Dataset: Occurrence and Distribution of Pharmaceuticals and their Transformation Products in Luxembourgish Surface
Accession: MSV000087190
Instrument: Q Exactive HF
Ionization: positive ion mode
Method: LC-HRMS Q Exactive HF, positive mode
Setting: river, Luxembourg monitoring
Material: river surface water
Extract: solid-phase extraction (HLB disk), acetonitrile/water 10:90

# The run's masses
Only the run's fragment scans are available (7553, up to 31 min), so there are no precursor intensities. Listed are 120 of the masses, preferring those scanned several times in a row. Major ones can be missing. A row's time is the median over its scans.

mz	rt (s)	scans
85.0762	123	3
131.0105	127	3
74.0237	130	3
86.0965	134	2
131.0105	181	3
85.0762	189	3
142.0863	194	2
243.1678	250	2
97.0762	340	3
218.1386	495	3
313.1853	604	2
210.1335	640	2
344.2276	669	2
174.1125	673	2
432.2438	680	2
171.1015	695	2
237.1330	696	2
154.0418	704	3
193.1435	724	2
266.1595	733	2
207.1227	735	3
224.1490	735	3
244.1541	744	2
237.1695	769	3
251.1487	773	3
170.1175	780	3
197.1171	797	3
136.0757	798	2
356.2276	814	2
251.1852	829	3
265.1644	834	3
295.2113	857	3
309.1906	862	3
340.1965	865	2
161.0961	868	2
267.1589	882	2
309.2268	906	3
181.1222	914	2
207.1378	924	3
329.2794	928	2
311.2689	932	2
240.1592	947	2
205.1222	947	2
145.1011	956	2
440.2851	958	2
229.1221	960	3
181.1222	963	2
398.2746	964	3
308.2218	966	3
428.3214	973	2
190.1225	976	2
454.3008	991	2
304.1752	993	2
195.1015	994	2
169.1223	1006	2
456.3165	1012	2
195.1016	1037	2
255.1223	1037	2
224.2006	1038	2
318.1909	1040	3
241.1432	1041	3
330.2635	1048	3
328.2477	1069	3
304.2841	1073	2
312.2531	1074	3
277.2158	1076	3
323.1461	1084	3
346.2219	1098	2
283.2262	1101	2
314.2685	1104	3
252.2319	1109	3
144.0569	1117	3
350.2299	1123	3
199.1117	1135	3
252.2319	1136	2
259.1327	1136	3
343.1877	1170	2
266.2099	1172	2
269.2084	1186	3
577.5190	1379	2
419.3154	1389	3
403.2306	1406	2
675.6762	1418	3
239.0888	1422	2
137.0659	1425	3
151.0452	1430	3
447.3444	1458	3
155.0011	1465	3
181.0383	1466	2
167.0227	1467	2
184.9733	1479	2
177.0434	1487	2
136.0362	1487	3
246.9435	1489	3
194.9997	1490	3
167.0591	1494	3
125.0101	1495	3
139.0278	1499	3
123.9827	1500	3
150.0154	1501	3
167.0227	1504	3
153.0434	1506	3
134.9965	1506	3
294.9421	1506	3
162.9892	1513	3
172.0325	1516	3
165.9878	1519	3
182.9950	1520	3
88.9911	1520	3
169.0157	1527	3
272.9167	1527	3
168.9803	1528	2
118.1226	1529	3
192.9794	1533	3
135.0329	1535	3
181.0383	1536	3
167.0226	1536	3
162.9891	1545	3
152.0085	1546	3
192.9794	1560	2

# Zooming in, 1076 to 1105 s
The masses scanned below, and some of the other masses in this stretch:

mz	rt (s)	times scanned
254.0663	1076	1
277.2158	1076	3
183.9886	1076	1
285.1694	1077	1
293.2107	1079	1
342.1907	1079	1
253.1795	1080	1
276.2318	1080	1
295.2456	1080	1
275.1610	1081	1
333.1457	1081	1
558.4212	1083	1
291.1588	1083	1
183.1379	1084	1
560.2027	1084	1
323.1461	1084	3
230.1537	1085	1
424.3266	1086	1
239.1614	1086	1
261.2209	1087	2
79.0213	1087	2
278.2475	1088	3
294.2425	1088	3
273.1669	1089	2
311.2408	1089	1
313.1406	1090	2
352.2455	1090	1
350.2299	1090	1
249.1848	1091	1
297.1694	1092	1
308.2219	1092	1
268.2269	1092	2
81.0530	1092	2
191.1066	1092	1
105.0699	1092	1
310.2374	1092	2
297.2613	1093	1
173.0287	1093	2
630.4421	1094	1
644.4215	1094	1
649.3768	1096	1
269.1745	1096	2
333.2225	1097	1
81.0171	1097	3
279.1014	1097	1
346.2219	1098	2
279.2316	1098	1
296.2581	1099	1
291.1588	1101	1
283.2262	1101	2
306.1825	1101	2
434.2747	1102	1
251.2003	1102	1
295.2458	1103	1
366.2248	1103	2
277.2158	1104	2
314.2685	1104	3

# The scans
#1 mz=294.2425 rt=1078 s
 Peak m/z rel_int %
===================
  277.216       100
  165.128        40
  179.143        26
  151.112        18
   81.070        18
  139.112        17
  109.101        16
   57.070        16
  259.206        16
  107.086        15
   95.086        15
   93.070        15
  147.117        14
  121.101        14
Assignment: Composition C18H32NO2+; not identified further. (p = 1.00).
Assigned peaks:
- m/z 57.070 C4H9+
- m/z 81.070 C6H9+
- m/z 93.070 C7H9+
- m/z 95.086 C7H11+
- m/z 107.086 C8H11+
- m/z 109.101 C8H13+
- m/z 121.101 C9H13+
- m/z 139.112 C9H15O+
- m/z 147.117 C11H15+
- m/z 151.112 C10H15O+
- m/z 165.128 C11H17O+
- m/z 179.143 C12H19O+
- m/z 259.206 C18H27O+ loss of H2O + NH3
- m/z 277.216 C18H29O2+ loss of NH3

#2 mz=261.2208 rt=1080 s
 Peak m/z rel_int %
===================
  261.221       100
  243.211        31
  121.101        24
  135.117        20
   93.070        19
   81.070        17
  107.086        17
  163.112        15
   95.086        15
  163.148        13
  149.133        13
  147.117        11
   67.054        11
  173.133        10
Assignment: Composition C18H29O+; not identified further. (p = 1.00).
Assigned peaks:
- m/z 67.054 C5H7+
- m/z 81.070 C6H9+
- m/z 93.070 C7H9+
- m/z 95.086 C7H11+
- m/z 107.086 C8H11+
- m/z 121.101 C9H13+
- m/z 135.117 C10H15+
- m/z 147.117 C11H15+
- m/z 149.133 C11H17+
- m/z 163.112 C11H15O+ loss of C7H14
- m/z 163.148 C12H19+ loss of C6H10O
- m/z 173.133 C13H17+ loss of C5H12O
- m/z 243.211 C18H27+ loss of H2O
- m/z 261.221 C18H29O+ precursor

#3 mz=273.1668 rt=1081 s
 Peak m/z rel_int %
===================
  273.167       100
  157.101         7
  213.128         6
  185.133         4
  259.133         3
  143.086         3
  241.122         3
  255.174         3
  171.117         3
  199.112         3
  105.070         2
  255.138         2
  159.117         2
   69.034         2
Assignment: Fragments with one fitting formula: 171.117 C13H15+, 159.117 C12H15+, 157.101 C12H13+, 143.086 C11H11+, 105.070 C8H9+, 69.034 C4H5O+.

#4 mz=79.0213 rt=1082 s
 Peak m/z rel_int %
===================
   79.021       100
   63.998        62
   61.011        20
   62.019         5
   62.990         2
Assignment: Dimethyl sulfoxide, C[S+](C)[O-]; C2H6OS, [M+H]+. No standard was run. (p = 0.90).
Ranked candidates for C2H6OS [M+H]+:
- Dimethyl sulfoxide, C[S+](C)[O-] 0.90
- something else 0.10
Assigned peaks:
- m/z 61.011 C2H5S+ loss of H2O
- m/z 79.021 C2H7OS+ precursor

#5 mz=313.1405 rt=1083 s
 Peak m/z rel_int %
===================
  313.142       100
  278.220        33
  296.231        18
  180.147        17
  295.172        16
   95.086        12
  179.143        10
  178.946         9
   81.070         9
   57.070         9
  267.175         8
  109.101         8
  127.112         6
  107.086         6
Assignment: Composition C17H22NaO4+; not identified further. This ion alone may not settle the call.

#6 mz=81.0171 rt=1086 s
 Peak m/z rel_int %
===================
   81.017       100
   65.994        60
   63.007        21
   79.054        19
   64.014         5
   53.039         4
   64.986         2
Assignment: Mass differences fit H2O to 63.007.

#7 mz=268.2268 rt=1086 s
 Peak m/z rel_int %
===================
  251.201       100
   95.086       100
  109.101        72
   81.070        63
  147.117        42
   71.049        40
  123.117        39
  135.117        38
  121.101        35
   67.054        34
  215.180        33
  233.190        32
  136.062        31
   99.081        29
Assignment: Composition C16H30NO2+; not identified further. (p = 0.97).
Assigned peaks:
- m/z 67.054 C5H7+
- m/z 71.049 C4H7O+
- m/z 81.070 C6H9+
- m/z 95.086 C7H11+
- m/z 99.081 C6H11O+
- m/z 109.101 C8H13+
- m/z 121.101 C9H13+
- m/z 123.117 C9H15+
- m/z 135.117 C10H15+
- m/z 147.117 C11H15+
- m/z 215.180 C16H23+ loss of 2 H2O + NH3
- m/z 233.190 C16H25O+ loss of H2O + NH3
- m/z 251.201 C16H27O2+ loss of NH3

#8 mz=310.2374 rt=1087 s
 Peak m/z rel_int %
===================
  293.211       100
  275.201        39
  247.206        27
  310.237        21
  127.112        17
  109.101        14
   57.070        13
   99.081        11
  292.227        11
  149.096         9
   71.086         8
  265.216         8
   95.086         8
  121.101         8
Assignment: Composition C18H32NO3+; not identified further. (p = 1.00).
Assigned peaks:
- m/z 57.070 C4H9+
- m/z 71.086 C5H11+
- m/z 95.086 C7H11+
- m/z 99.081 C6H11O+
- m/z 109.101 C8H13+
- m/z 121.101 C9H13+
- m/z 127.112 C8H15O+
- m/z 149.096 C10H13O+
- m/z 247.206 C17H27O+ loss of CH5NO2
- m/z 265.216 C17H29O2+ loss of CH3NO
- m/z 275.201 C18H27O2+ loss of H2O + NH3
- m/z 292.227 C18H30NO2+ loss of H2O
- m/z 293.211 C18H29O3+ loss of NH3
- m/z 310.237 C18H32NO3+ precursor

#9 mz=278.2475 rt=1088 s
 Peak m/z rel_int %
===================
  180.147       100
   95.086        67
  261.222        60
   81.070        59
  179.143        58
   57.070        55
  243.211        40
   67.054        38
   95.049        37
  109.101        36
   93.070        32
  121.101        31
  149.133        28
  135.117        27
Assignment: Composition C18H32NO+; not identified further. (p = 0.96).
Assigned peaks:
- m/z 57.070 C4H9+
- m/z 67.054 C5H7+
- m/z 81.070 C6H9+
- m/z 93.070 C7H9+
- m/z 95.049 C6H7O+
- m/z 95.086 C7H11+
- m/z 109.101 C8H13+
- m/z 121.101 C9H13+
- m/z 135.117 C10H15+
- m/z 149.133 C11H17+
- m/z 179.143 C12H19O+ loss of C6H13N
- m/z 243.211 C18H27+ loss of H2O + NH3
- m/z 261.222 C18H29O+ loss of NH3

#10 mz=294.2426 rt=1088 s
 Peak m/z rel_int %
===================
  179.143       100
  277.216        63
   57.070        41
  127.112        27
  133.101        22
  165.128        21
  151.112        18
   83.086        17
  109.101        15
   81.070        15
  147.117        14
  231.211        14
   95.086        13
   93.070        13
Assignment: Composition C18H32NO2+; not identified further. (p = 1.00).
Assigned peaks:
- m/z 57.070 C4H9+
- m/z 81.070 C6H9+
- m/z 83.086 C6H11+
- m/z 93.070 C7H9+
- m/z 95.086 C7H11+
- m/z 109.101 C8H13+
- m/z 127.112 C8H15O+
- m/z 133.101 C10H13+
- m/z 147.117 C11H15+
- m/z 151.112 C10H15O+
- m/z 165.128 C11H17O+
- m/z 179.143 C12H19O+
- m/z 231.211 C17H27+ loss of CH5NO2
- m/z 277.216 C18H29O2+ loss of NH3

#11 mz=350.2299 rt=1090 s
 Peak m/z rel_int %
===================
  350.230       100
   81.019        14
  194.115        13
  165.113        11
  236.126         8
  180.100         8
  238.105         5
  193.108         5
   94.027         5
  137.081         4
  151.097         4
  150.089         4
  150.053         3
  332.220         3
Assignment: C18H33NNaO4+; most likely C18H33NO4 as [M+Na]+. No structure assigned. (p = 0.99).
Ranked candidates for C18H33NO4 [M+Na]+:
- 10-hydroxy-9-nitrooctadec-12-enal, CCCCCC=CCC(O)C(CCCCCCCC=O)[N+](=O)[O-] 0.14
- N,18-dihydroxy-18-oxooctadeca-6,9-dien-9-amine oxide, CCCCCC=CCC(=CCCCCCCCC(=O)O)[NH+]([O-])O 0.03
- something else 0.83
Assigned peaks:
- m/z 94.027 C3H5NNaO+
- m/z 137.081 C5H13O4+
- m/z 150.053 C6H9NNaO2+
- m/z 150.089 C7H13NNaO+
- m/z 151.097 C6H15O4+
- m/z 165.113 C7H17O4+
- m/z 180.100 C8H15NNaO2+
- m/z 194.115 C9H17NNaO2+
- m/z 236.126 C11H19NNaO3+
- m/z 238.105 C10H17NNaO4+
- m/z 332.220 C18H31NNaO3+ loss of H2O
- m/z 350.230 C18H33NNaO4+ precursor

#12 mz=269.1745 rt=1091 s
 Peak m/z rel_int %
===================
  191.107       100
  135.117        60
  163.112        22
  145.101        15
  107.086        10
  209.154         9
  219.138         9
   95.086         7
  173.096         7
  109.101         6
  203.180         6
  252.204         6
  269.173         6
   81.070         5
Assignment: C15H25O4+; most likely C15H24O4 as [M+H]+. No structure assigned. (p = 0.79).
Assigned peaks:
- m/z 81.070 C6H9+
- m/z 95.086 C7H11+
- m/z 107.086 C8H11+
- m/z 109.101 C8H13+
- m/z 135.117 C10H15+
- m/z 145.101 C11H13+
- m/z 163.112 C11H15O+
- m/z 173.096 C12H13O+
- m/z 191.107 C12H15O2+
- m/z 209.154 C13H21O2+ loss of C2H4O2
- m/z 219.138 C14H19O2+
- m/z 269.173 C15H25O4+ precursor

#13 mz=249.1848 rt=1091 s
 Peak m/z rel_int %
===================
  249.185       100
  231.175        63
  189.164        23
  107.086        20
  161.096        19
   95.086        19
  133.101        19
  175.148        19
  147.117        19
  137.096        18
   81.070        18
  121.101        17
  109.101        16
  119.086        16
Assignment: Composition C16H25O2+; not identified further. (p = 1.00).
Assigned peaks:
- m/z 81.070 C6H9+
- m/z 95.086 C7H11+
- m/z 107.086 C8H11+
- m/z 109.101 C8H13+
- m/z 119.086 C9H11+
- m/z 121.101 C9H13+
- m/z 133.101 C10H13+
- m/z 137.096 C9H13O+
- m/z 147.117 C11H15+
- m/z 161.096 C11H13O+ loss of C5H12O
- m/z 175.148 C13H19+ loss of C3H6O2
- m/z 189.164 C14H21+ loss of C2H4O2
- m/z 231.175 C16H23O+ loss of H2O
- m/z 249.185 C16H25O2+ precursor

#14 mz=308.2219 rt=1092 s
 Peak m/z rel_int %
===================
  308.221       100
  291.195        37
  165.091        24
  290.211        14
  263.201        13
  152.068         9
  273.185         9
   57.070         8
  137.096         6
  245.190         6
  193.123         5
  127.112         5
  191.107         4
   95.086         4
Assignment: Composition C18H30NO3+; not identified further. (p = 0.96).
Assigned peaks:
- m/z 57.070 C4H9+
- m/z 95.086 C7H11+
- m/z 127.112 C8H15O+
- m/z 137.096 C9H13O+
- m/z 165.091 C10H13O2+
- m/z 191.107 C12H15O2+
- m/z 193.123 C12H17O2+
- m/z 245.190 C17H25O+ loss of CH5NO2
- m/z 263.201 C17H27O2+ loss of CH3NO
- m/z 273.185 C18H25O2+ loss of H2O + NH3
- m/z 290.211 C18H28NO2+ loss of H2O
- m/z 291.195 C18H27O3+ loss of NH3
- m/z 308.221 C18H30NO3+ precursor

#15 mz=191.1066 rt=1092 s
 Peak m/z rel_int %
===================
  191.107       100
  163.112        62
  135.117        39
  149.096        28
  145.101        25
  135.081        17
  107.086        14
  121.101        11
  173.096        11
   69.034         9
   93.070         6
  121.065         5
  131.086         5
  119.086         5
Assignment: Composition C12H15O2+; not identified further. (p = 1.00).
Assigned peaks:
- m/z 69.034 C4H5O+
- m/z 93.070 C7H9+ loss of C5H6O2
- m/z 107.086 C8H11+ loss of C4H4O2
- m/z 119.086 C9H11+ loss of C3H4O2
- m/z 121.065 C8H9O+ loss of C4H6O
- m/z 121.101 C9H13+ loss of C3H2O2
- m/z 131.086 C10H11+ loss of C2H4O2
- m/z 135.081 C9H11O+ loss of C3H4O
- m/z 135.117 C10H15+ loss of C2O2
- m/z 145.101 C11H13+ loss of CH2O2
- m/z 149.096 C10H13O+ loss of C2H2O
- m/z 163.112 C11H15O+ loss of CO
- m/z 173.096 C12H13O+ loss of H2O
- m/z 191.107 C12H15O2+ precursor

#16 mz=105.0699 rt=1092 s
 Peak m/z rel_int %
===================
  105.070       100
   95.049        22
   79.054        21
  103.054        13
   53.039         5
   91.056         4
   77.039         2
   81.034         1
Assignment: Composition C8H9+; not identified further.

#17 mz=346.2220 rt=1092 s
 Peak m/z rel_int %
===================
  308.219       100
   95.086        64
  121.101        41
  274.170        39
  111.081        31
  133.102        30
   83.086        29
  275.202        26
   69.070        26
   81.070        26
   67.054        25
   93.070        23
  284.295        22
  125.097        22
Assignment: Best ion formula, uncertain: C17H32NO6+. The call may need more than this one scan. (p = 0.55).
Assigned peaks:
- m/z 67.054 C5H7+
- m/z 69.070 C5H9+
- m/z 81.070 C6H9+
- m/z 83.086 C6H11+
- m/z 93.070 C7H9+
- m/z 95.086 C7H11+
- m/z 111.081 C7H11O+
- m/z 121.101 C9H13+
- m/z 125.097 C8H13O+
- m/z 133.102 C10H13+

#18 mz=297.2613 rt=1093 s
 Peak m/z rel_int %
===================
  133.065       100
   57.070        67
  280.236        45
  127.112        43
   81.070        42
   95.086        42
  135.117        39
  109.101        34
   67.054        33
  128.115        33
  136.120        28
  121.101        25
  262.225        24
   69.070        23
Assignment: Best ion formula, uncertain: C18H34NO2+. What was isolated is the M+1 isotope of that ion. (p = 0.69)

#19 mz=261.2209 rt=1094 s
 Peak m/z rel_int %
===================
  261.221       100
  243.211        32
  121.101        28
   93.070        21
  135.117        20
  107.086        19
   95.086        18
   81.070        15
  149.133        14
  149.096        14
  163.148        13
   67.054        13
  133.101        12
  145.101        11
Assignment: Composition C18H29O+; not identified further. (p = 1.00).
Assigned peaks:
- m/z 67.054 C5H7+
- m/z 81.070 C6H9+
- m/z 93.070 C7H9+
- m/z 95.086 C7H11+
- m/z 107.086 C8H11+
- m/z 121.101 C9H13+
- m/z 133.101 C10H13+
- m/z 135.117 C10H15+
- m/z 145.101 C11H13+
- m/z 149.096 C10H13O+
- m/z 149.133 C11H17+
- m/z 163.148 C12H19+ loss of C6H10O
- m/z 243.211 C18H27+ loss of H2O
- m/z 261.221 C18H29O+ precursor

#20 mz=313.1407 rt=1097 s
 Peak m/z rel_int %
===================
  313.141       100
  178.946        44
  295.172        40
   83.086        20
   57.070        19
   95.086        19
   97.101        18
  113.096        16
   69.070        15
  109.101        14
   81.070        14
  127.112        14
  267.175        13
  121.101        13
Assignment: Best ion formula, uncertain: C17H22NaO4+. This ion alone may not settle the call. (p = 0.89).
Assigned peaks:
- m/z 57.070 C4H9+
- m/z 69.070 C5H9+
- m/z 81.070 C6H9+
- m/z 83.086 C6H11+
- m/z 95.086 C7H11+
- m/z 97.101 C7H13+
- m/z 109.101 C8H13+
- m/z 113.096 C7H13O+
- m/z 121.101 C9H13+
- m/z 127.112 C8H15O+
- m/z 313.141 C17H22NaO4+ precursor

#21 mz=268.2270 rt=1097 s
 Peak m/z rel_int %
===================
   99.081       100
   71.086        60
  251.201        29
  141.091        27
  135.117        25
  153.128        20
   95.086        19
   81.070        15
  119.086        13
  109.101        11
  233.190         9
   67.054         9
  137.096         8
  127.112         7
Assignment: Composition C16H30NO2+; not identified further. (p = 0.96).
Assigned peaks:
- m/z 67.054 C5H7+
- m/z 71.086 C5H11+
- m/z 81.070 C6H9+
- m/z 95.086 C7H11+
- m/z 99.081 C6H11O+
- m/z 109.101 C8H13+
- m/z 119.086 C9H11+
- m/z 127.112 C8H15O+
- m/z 135.117 C10H15+
- m/z 137.096 C9H13O+
- m/z 141.091 C8H13O2+
- m/z 153.128 C10H17O+
- m/z 233.190 C16H25O+ loss of H2O + NH3
- m/z 251.201 C16H27O2+ loss of NH3

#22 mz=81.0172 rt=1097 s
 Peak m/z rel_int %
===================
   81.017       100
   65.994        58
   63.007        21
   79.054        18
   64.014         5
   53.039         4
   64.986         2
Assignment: Mass differences fit H2O to 63.007.

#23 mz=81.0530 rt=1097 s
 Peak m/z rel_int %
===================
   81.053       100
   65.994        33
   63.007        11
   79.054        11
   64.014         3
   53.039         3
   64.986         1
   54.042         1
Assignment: Best ion formula, uncertain: C5H6N+. What was isolated is the M+1 isotope of that ion.

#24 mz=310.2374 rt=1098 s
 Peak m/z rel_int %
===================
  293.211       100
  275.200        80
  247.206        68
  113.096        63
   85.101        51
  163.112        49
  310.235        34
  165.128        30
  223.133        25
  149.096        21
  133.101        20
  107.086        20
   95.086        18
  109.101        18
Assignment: Composition C18H32NO3+; not identified further. (p = 0.99).
Assigned peaks:
- m/z 85.101 C6H13+
- m/z 95.086 C7H11+
- m/z 107.086 C8H11+
- m/z 109.101 C8H13+
- m/z 113.096 C7H13O+
- m/z 133.101 C10H13+
- m/z 149.096 C10H13O+
- m/z 163.112 C11H15O+
- m/z 165.128 C11H17O+
- m/z 223.133 C13H19O3+ loss of C5H13N
- m/z 247.206 C17H27O+ loss of CH5NO2
- m/z 275.200 C18H27O2+ loss of H2O + NH3
- m/z 293.211 C18H29O3+ loss of NH3
- m/z 310.235 C18H32NO3+ precursor

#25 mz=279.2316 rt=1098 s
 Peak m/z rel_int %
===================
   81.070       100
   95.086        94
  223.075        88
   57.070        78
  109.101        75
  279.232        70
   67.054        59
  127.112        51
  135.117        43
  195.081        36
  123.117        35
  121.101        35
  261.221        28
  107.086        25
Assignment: Composition C18H31O2+; not identified further. (p = 1.00).
Assigned peaks:
- m/z 57.070 C4H9+
- m/z 67.054 C5H7+
- m/z 81.070 C6H9+
- m/z 95.086 C7H11+
- m/z 107.086 C8H11+
- m/z 109.101 C8H13+
- m/z 121.101 C9H13+
- m/z 123.117 C9H15+
- m/z 127.112 C8H15O+
- m/z 135.117 C10H15+
- m/z 261.221 C18H29O+ loss of H2O
- m/z 279.232 C18H31O2+ precursor

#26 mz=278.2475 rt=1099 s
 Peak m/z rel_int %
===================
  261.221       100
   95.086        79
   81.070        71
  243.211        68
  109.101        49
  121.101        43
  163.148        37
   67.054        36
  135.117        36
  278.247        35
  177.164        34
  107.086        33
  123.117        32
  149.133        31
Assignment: Composition C18H32NO+; not identified further. (p = 0.96).
Assigned peaks:
- m/z 67.054 C5H7+
- m/z 81.070 C6H9+
- m/z 95.086 C7H11+
- m/z 107.086 C8H11+
- m/z 109.101 C8H13+
- m/z 121.101 C9H13+
- m/z 123.117 C9H15+
- m/z 135.117 C10H15+
- m/z 149.133 C11H17+
- m/z 163.148 C12H19+
- m/z 177.164 C13H21+
- m/z 243.211 C18H27+ loss of H2O + NH3
- m/z 261.221 C18H29O+ loss of NH3
- m/z 278.247 C18H32NO+ precursor

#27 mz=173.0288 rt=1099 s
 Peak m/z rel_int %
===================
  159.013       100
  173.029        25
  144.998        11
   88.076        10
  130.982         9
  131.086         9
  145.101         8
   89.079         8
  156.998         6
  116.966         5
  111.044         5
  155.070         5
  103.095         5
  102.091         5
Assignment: Mass differences fit C2H4 to 144.998. Fragments with one fitting formula: 111.044 C6H7O2+.

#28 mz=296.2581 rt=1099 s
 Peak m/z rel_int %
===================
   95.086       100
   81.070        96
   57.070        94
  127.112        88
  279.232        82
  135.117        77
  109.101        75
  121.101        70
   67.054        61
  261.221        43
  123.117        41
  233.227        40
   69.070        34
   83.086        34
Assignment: Composition C18H34NO2+; not identified further. (p = 1.00).
Assigned peaks:
- m/z 57.070 C4H9+
- m/z 67.054 C5H7+
- m/z 69.070 C5H9+
- m/z 81.070 C6H9+
- m/z 83.086 C6H11+
- m/z 95.086 C7H11+
- m/z 109.101 C8H13+
- m/z 121.101 C9H13+
- m/z 123.117 C9H15+
- m/z 127.112 C8H15O+
- m/z 135.117 C10H15+
- m/z 233.227 C17H29+ loss of CH5NO2
- m/z 261.221 C18H29O+ loss of H2O + NH3
- m/z 279.232 C18H31O2+ loss of NH3

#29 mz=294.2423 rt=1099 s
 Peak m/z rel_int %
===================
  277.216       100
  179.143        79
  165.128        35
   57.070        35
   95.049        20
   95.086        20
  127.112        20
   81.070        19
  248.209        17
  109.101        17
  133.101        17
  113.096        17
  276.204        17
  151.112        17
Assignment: Composition C18H32NO2+; not identified further. (p = 1.00).
Assigned peaks:
- m/z 57.070 C4H9+
- m/z 81.070 C6H9+
- m/z 95.049 C6H7O+
- m/z 95.086 C7H11+
- m/z 109.101 C8H13+
- m/z 113.096 C7H13O+
- m/z 127.112 C8H15O+
- m/z 133.101 C10H13+
- m/z 151.112 C10H15O+
- m/z 165.128 C11H17O+
- m/z 179.143 C12H19O+
- m/z 277.216 C18H29O2+ loss of NH3

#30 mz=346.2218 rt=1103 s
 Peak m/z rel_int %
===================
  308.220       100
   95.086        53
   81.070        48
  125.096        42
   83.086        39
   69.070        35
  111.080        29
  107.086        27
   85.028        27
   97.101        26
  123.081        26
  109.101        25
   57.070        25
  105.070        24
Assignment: Best ion formula, uncertain: C17H32NO6+. (p = 0.51).
Assigned peaks:
- m/z 57.070 C4H9+
- m/z 69.070 C5H9+
- m/z 81.070 C6H9+
- m/z 83.086 C6H11+
- m/z 85.028 C4H5O2+
- m/z 95.086 C7H11+
- m/z 97.101 C7H13+
- m/z 105.070 C8H9+
- m/z 107.086 C8H11+
- m/z 109.101 C8H13+
- m/z 111.080 C7H11O+
- m/z 123.081 C8H11O+
- m/z 125.096 C8H13O+

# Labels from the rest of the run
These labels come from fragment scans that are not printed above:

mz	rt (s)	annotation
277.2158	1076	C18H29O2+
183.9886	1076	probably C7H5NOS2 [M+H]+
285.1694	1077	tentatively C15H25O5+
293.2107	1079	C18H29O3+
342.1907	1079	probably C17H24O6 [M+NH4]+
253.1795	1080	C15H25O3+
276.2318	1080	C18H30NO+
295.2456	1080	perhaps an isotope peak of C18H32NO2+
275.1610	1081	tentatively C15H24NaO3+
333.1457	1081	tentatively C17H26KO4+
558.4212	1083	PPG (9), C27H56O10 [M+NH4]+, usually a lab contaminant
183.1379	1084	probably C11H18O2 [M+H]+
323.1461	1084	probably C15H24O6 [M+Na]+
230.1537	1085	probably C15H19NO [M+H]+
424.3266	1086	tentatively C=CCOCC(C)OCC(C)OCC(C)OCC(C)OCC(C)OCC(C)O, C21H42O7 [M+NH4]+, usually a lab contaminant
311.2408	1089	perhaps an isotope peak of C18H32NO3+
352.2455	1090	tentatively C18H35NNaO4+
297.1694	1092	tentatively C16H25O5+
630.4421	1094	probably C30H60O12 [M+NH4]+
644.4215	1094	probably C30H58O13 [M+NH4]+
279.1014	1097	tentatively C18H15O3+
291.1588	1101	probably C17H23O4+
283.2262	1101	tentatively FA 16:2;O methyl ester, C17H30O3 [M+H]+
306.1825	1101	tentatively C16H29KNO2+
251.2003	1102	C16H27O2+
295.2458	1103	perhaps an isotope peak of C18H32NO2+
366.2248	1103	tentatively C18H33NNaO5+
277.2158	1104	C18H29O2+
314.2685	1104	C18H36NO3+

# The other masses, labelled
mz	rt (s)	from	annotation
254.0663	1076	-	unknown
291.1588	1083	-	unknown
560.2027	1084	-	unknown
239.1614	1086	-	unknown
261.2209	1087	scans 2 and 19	C18H29O+
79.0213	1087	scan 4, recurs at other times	Dimethyl sulfoxide, C2H6OS [M+H]+, usually a lab contaminant (perhaps background, or a peak's tail)
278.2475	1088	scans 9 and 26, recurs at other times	C18H32NO+ (perhaps background, or a peak's tail)
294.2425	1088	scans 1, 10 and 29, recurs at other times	C18H32NO2+ (perhaps background, or a peak's tail)
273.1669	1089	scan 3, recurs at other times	unknown (perhaps background, or a peak's tail)
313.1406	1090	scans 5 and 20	probably C17H22NaO4+
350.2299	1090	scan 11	probably C18H33NO4 [M+Na]+
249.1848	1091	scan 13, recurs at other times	C16H25O2+ (perhaps background, or a peak's tail)
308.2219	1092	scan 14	C18H30NO3+
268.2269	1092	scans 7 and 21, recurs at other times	C16H30NO2+ (perhaps background, or a peak's tail)
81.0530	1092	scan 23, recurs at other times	perhaps an isotope peak of C5H6N+ (perhaps background, or a peak's tail)
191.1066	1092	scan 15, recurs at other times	C12H15O2+ (perhaps background, or a peak's tail)
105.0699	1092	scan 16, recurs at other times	probably C8H9+ (perhaps background, or a peak's tail)
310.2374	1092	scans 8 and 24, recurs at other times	C18H32NO3+ (perhaps background, or a peak's tail)
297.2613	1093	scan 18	perhaps an isotope peak of C18H34NO2+
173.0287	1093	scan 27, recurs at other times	unknown (perhaps background, or a peak's tail)
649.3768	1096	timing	probably [M+Na]+ of the molecule that gives 644.4215 (C30H58O13)
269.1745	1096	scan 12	probably C15H24O4 [M+H]+
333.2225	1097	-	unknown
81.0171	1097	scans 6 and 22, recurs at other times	unknown (perhaps background, or a peak's tail)
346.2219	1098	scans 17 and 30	tentatively C17H32NO6+
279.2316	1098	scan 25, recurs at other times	C18H31O2+ (perhaps background, or a peak's tail)
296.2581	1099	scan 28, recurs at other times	C18H34NO2+ (perhaps background, or a peak's tail)
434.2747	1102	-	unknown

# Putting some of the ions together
- At 1094 s, 2 masses probably come from one molecule, C30H58O13: 644.4215 [M+NH4]+ and 649.3768 [M+Na]+.